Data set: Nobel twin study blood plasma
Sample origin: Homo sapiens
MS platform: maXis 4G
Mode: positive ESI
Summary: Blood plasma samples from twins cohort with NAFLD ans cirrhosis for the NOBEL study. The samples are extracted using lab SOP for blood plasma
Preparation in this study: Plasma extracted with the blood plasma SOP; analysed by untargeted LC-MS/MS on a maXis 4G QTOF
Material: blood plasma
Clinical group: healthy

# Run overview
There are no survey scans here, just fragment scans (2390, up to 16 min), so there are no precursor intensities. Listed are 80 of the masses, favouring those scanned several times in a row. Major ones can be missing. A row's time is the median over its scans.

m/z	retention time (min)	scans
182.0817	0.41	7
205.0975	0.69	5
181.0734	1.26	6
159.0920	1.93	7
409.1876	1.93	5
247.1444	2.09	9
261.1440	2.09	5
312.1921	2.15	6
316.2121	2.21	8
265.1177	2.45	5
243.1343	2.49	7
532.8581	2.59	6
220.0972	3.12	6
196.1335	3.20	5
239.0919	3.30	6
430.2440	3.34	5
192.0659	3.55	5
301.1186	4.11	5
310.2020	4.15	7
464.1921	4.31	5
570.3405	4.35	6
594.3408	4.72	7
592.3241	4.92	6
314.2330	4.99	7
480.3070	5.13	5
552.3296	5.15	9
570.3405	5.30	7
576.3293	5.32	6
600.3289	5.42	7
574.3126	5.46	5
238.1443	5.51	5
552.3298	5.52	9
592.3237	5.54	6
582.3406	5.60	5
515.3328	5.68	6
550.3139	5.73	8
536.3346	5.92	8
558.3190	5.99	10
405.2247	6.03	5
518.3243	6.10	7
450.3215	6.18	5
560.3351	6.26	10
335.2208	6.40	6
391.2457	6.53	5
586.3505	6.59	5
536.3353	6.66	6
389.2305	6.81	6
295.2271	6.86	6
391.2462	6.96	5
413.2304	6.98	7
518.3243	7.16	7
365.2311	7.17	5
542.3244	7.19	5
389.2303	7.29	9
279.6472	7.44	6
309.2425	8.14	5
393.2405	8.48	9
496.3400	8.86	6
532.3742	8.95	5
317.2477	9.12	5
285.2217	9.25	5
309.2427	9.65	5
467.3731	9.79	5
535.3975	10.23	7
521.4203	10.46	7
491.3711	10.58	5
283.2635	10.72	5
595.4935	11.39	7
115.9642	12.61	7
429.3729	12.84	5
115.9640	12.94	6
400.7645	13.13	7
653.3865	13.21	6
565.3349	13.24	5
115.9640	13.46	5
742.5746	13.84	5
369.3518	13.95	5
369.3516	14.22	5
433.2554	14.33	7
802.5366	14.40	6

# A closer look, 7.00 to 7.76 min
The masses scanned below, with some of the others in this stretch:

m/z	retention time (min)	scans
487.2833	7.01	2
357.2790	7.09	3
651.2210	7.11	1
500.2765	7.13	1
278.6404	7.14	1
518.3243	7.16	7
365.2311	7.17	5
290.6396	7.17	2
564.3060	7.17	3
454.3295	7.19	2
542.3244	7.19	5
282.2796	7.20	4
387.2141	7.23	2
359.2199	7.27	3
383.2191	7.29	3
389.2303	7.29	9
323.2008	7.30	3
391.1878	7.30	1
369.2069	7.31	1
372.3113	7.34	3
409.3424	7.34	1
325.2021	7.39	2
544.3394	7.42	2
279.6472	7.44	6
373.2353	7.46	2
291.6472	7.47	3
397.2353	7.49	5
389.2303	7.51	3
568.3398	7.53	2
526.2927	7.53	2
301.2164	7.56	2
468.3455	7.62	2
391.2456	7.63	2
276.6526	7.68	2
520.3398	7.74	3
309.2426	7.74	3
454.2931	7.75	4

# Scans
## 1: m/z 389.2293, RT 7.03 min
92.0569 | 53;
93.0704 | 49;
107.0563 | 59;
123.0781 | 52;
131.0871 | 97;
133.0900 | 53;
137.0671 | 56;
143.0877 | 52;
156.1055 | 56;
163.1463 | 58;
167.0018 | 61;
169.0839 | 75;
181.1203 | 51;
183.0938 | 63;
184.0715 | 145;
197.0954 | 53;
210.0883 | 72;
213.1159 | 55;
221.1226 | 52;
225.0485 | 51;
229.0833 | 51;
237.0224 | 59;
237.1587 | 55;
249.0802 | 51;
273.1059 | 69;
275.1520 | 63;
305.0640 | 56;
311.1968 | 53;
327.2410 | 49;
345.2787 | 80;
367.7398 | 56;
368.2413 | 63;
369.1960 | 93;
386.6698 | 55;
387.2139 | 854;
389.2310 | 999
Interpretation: Ion formula probably C21H34NaO5+. A better scan would help confirm this.

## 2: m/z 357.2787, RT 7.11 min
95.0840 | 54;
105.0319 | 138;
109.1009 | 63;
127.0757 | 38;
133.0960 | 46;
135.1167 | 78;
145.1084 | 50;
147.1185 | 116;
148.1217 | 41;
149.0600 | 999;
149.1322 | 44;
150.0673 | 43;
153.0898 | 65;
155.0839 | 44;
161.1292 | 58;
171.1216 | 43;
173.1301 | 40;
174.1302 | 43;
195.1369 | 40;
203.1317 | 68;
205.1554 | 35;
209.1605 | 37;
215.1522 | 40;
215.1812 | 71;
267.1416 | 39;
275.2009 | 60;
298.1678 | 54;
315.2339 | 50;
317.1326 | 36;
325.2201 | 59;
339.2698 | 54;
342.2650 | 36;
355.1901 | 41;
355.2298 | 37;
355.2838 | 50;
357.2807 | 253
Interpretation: Ion formula probably C24H37O2+. Confidence 0.89.
Assigned peaks: m/z 357.2807 C24H37O2+ (precursor); m/z 275.2009 C18H27O2+ loss of C6H10; m/z 149.1322 C11H17+; m/z 149.0600 C9H9O2+; m/z 135.1167 C10H15+; m/z 109.1009 C8H13+

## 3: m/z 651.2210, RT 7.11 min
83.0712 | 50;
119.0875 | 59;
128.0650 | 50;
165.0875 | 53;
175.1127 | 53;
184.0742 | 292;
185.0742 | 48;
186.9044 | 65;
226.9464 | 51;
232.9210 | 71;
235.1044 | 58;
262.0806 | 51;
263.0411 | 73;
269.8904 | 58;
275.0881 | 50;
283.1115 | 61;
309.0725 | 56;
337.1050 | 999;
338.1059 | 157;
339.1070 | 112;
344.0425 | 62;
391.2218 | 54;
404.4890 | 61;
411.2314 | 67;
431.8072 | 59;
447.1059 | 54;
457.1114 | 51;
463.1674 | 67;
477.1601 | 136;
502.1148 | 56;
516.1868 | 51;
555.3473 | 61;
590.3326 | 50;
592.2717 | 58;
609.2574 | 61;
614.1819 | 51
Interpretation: Ion formula probably C36H36NaO10+. Confidence 0.79.
Assigned peaks: m/z 463.1674 C34H23O2+; m/z 411.2314 C29H31O2+; m/z 337.1050 C18H18NaO5+; m/z 309.0725 C16H14NaO5+; m/z 283.1115 C21H15O+; m/z 275.0881 C13H16NaO5+; m/z 175.1127 C12H15O+

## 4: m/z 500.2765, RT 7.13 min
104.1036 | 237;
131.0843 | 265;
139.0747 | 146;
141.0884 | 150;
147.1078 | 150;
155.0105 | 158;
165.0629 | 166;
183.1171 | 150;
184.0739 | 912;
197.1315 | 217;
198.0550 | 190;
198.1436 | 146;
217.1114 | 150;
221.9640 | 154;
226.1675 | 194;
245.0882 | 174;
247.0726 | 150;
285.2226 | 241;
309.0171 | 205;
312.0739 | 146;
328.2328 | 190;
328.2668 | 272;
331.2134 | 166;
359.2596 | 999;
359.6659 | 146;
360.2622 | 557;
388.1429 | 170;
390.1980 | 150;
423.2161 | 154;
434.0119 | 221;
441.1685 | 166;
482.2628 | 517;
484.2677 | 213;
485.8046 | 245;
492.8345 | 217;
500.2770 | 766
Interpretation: Ion formula probably C25H43NO7P+. A better scan would help confirm this.

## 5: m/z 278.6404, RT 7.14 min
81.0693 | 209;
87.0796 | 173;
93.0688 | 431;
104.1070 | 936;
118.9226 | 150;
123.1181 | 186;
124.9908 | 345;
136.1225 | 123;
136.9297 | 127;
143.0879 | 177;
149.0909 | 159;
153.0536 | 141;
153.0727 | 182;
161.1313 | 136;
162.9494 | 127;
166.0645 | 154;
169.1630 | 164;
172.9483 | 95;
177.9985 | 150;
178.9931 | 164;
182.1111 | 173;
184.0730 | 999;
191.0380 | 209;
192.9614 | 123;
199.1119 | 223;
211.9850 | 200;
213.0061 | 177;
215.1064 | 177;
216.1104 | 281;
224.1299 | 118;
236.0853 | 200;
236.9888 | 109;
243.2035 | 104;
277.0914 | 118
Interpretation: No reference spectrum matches. No confident formula.

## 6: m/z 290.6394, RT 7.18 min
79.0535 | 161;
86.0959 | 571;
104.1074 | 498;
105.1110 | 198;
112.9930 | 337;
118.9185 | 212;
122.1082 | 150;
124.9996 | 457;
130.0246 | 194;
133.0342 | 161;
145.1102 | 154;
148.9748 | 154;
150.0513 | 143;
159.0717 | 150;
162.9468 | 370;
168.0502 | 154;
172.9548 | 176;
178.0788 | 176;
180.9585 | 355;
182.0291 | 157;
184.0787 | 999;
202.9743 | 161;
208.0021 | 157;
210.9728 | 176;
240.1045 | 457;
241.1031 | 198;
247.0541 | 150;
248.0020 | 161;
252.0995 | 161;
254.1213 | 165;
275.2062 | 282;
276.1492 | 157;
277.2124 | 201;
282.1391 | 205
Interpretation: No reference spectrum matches. No confident formula. Low-mass fragments fit 86.0959 C5H12N+.

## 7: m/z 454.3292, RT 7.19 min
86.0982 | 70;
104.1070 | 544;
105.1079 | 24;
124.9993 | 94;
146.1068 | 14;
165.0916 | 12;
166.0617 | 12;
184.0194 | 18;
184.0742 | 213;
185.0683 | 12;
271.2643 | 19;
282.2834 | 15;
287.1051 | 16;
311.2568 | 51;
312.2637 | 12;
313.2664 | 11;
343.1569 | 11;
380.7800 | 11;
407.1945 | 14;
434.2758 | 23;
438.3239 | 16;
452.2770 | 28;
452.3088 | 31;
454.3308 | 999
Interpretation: Tentatively the lipid LPC O-14:0 (C22H48NO6P, [M+H]+). Confidence 0.62.
Assigned peaks: m/z 454.3308 C22H49NO6P+ (precursor); m/z 311.2568 C19H35O3+; m/z 124.9993 C2H6O4P+; m/z 104.1070 C5H14NO+

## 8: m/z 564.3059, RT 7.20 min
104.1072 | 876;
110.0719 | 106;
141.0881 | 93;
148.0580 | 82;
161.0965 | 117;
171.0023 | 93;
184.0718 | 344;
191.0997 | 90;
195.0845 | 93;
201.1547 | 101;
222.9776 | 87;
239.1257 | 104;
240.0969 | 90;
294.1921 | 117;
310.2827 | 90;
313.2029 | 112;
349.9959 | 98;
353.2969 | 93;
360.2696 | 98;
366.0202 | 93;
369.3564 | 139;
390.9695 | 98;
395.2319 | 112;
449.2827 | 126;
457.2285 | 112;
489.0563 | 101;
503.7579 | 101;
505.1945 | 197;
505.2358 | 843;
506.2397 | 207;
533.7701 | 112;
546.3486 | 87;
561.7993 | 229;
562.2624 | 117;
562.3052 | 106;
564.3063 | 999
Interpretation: Tentatively the lipid LPC 20:5 (C28H48NO7P, [M+Na]+).

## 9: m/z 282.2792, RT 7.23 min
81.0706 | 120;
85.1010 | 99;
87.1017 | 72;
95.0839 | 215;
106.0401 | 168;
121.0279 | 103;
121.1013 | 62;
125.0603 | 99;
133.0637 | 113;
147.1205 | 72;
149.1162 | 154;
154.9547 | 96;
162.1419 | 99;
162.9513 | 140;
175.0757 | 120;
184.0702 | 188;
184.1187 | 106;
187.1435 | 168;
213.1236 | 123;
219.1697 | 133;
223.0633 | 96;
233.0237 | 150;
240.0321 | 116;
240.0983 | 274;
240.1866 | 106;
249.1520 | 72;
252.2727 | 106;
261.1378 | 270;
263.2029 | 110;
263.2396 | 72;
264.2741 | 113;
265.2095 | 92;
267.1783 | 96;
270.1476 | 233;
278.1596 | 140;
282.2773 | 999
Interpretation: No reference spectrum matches. No confident formula. Low-mass fragments fit 85.1010 C6H13+.

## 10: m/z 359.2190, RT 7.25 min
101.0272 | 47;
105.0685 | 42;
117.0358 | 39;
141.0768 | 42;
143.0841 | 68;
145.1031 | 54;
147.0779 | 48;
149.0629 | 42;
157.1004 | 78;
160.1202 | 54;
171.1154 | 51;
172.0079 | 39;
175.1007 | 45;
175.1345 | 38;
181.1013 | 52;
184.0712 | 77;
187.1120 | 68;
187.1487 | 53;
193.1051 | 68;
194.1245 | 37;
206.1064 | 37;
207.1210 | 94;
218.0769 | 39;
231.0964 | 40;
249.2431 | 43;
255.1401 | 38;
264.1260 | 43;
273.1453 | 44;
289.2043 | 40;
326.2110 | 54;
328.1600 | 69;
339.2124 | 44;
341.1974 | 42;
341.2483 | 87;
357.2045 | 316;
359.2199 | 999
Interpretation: Ion formula probably C20H32NaO4+.

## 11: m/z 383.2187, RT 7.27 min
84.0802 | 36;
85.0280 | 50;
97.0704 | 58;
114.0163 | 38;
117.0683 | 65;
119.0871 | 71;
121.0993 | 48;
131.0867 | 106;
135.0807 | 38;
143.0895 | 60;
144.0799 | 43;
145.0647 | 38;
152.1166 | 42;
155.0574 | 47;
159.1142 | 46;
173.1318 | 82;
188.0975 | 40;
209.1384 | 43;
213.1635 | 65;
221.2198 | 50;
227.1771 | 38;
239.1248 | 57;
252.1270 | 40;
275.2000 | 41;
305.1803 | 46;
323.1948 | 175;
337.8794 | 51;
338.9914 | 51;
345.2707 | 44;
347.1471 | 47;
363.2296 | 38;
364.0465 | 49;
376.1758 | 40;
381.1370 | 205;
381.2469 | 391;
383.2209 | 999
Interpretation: The ion is C22H32NaO4+. A better scan would help confirm this.

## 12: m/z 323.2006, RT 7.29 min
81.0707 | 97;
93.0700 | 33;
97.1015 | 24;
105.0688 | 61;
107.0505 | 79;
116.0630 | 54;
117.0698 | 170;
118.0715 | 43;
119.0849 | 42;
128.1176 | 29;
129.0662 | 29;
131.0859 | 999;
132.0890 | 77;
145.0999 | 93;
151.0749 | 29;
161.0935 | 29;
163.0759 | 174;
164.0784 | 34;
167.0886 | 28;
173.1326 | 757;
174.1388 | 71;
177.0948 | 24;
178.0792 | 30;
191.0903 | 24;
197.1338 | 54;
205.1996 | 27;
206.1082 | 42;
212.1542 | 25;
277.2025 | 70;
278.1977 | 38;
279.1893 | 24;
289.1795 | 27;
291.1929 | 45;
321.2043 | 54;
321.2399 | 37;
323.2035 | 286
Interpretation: Ion formula probably C22H27O2+. A better scan would help confirm this. Confidence 0.79.
Assigned peaks: m/z 323.2035 C22H27O2+ (precursor); m/z 173.1326 C13H17+; m/z 163.0759 C10H11O2+; m/z 131.0859 C10H11+; m/z 119.0849 C9H11+; m/z 117.0698 C9H9+; m/z 81.0707 C6H9+

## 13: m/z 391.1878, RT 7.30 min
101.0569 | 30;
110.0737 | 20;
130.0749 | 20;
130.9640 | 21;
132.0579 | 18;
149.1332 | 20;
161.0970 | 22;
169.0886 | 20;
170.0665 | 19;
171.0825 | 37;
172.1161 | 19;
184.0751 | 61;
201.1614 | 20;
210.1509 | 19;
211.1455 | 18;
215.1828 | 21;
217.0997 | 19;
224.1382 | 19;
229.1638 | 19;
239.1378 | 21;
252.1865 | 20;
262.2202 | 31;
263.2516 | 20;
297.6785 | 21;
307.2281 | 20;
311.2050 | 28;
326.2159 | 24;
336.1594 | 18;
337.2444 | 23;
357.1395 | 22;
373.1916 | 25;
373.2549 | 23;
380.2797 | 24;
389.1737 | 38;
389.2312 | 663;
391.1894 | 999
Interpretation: The ion is C23H28NaO4+. Another ion of the same compound would help confirm this.

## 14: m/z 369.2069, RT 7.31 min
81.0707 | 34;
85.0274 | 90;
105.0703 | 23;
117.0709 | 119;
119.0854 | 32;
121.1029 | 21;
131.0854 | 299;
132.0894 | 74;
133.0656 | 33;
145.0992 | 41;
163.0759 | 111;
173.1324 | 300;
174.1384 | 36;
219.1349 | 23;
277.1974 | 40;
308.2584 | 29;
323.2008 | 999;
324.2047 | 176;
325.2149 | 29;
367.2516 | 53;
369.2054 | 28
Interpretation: Ion C23H29O4+, likely [M+H]+ of C23H28O4; structure open. Confidence 0.83.
Structure candidates for C23H28O4 [M+H]+, most likely first: CC(C(=O)O)c1ccc(CCCCCc2ccc(C(C)C(=O)O)cc2)cc1, p=12%; 2-[4-[7-[4-(carboxymethyl)phenyl]heptyl]phenyl]acetic acid, O=C(O)Cc1ccc(CCCCCCCc2ccc(CC(=O)O)cc2)cc1, p=6%; something else, p=82%
Assigned peaks: m/z 369.2054 C23H29O4+ (precursor); m/z 323.2008 C22H27O2+ loss of CH2O2; m/z 173.1324 C13H17+; m/z 163.0759 C10H11O2+; m/z 131.0854 C10H11+

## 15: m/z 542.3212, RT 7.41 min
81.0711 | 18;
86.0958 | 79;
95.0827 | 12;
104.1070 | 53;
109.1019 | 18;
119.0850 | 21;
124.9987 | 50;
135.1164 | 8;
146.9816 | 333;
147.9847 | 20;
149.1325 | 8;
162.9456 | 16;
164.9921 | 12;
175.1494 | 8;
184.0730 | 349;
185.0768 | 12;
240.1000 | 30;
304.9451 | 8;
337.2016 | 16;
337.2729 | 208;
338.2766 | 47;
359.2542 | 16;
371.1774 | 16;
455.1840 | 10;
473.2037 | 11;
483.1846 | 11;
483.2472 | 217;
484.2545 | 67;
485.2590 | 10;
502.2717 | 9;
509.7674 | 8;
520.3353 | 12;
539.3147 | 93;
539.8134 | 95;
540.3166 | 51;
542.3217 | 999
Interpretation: This mass peaks at the same time as that of scan 8, and the two masses fit one molecule, C28H48NO7P, as [M+Na]+ there and [M+H]+ here. From this scan alone: The ion is C26H50NNaO7P+. Confidence 1.00. Likely class: Glycerophospholipids.
Assigned peaks: m/z 542.3217 C26H50NNaO7P+ (precursor); m/z 483.2472 C23H41NaO7P+ loss of C3H9N; m/z 359.2542 C21H36NaO3+; m/z 337.2729 C21H37O3+; m/z 146.9816 C2H5NaO4P+; m/z 119.0850 C9H11+; m/z 109.1019 C8H13+; m/z 104.1070 C5H14NO+; m/z 86.0958 C5H12N+

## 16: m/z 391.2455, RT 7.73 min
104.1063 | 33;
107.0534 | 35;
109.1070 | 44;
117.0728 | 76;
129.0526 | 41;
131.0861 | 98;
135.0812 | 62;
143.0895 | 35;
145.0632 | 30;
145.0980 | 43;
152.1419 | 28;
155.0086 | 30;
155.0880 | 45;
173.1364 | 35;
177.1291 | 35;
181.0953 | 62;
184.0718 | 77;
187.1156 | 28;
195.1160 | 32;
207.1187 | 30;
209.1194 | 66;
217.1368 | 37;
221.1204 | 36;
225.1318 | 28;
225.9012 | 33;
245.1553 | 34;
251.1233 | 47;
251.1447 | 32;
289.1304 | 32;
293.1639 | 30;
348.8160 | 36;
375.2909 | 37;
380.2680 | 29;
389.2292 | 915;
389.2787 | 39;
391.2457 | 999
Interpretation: Ion formula probably C21H36NaO5+.

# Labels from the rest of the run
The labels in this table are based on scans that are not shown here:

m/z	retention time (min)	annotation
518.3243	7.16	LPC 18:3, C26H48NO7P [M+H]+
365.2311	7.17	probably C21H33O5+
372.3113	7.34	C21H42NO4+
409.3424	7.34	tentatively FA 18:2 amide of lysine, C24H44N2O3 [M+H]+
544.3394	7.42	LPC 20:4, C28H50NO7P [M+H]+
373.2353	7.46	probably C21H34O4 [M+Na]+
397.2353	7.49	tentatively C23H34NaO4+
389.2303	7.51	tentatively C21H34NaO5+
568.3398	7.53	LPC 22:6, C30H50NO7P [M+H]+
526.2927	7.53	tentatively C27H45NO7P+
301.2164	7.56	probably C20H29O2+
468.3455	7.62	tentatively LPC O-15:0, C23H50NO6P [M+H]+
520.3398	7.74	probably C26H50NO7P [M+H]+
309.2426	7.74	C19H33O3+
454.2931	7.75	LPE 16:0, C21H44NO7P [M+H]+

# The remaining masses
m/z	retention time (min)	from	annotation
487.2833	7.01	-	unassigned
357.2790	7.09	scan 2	tentatively C24H37O2+
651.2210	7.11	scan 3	tentatively C36H36NaO10+
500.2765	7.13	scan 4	tentatively C25H43NO7P+
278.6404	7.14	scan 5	unassigned
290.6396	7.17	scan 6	unassigned
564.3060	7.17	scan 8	tentatively LPC 20:5, C28H48NO7P [M+Na]+
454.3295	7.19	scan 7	tentatively LPC O-14:0, C22H48NO6P [M+H]+
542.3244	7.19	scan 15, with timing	C26H50NNaO7P+, though it may just be [M+H]+ of the molecule that gives 564.3060 (tentatively LPC 20:5)
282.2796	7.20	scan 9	unassigned
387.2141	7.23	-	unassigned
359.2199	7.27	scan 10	tentatively C20H32NaO4+
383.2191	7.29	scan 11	probably C22H32NaO4+
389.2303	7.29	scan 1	tentatively C21H34NaO5+
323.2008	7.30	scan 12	tentatively C22H27O2+
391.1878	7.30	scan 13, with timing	probably [M+Na]+ of the molecule that gives 369.2069 (C23H28O4)
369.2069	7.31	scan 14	probably C23H28O4 [M+H]+
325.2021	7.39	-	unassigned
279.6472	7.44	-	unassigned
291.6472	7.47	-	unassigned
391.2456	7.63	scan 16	tentatively C21H36NaO5+
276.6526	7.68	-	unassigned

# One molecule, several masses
- At 7.31 min, 2 masses probably come from one molecule, C23H28O4: 369.2069 [M+H]+ and 391.1878 [M+Na]+.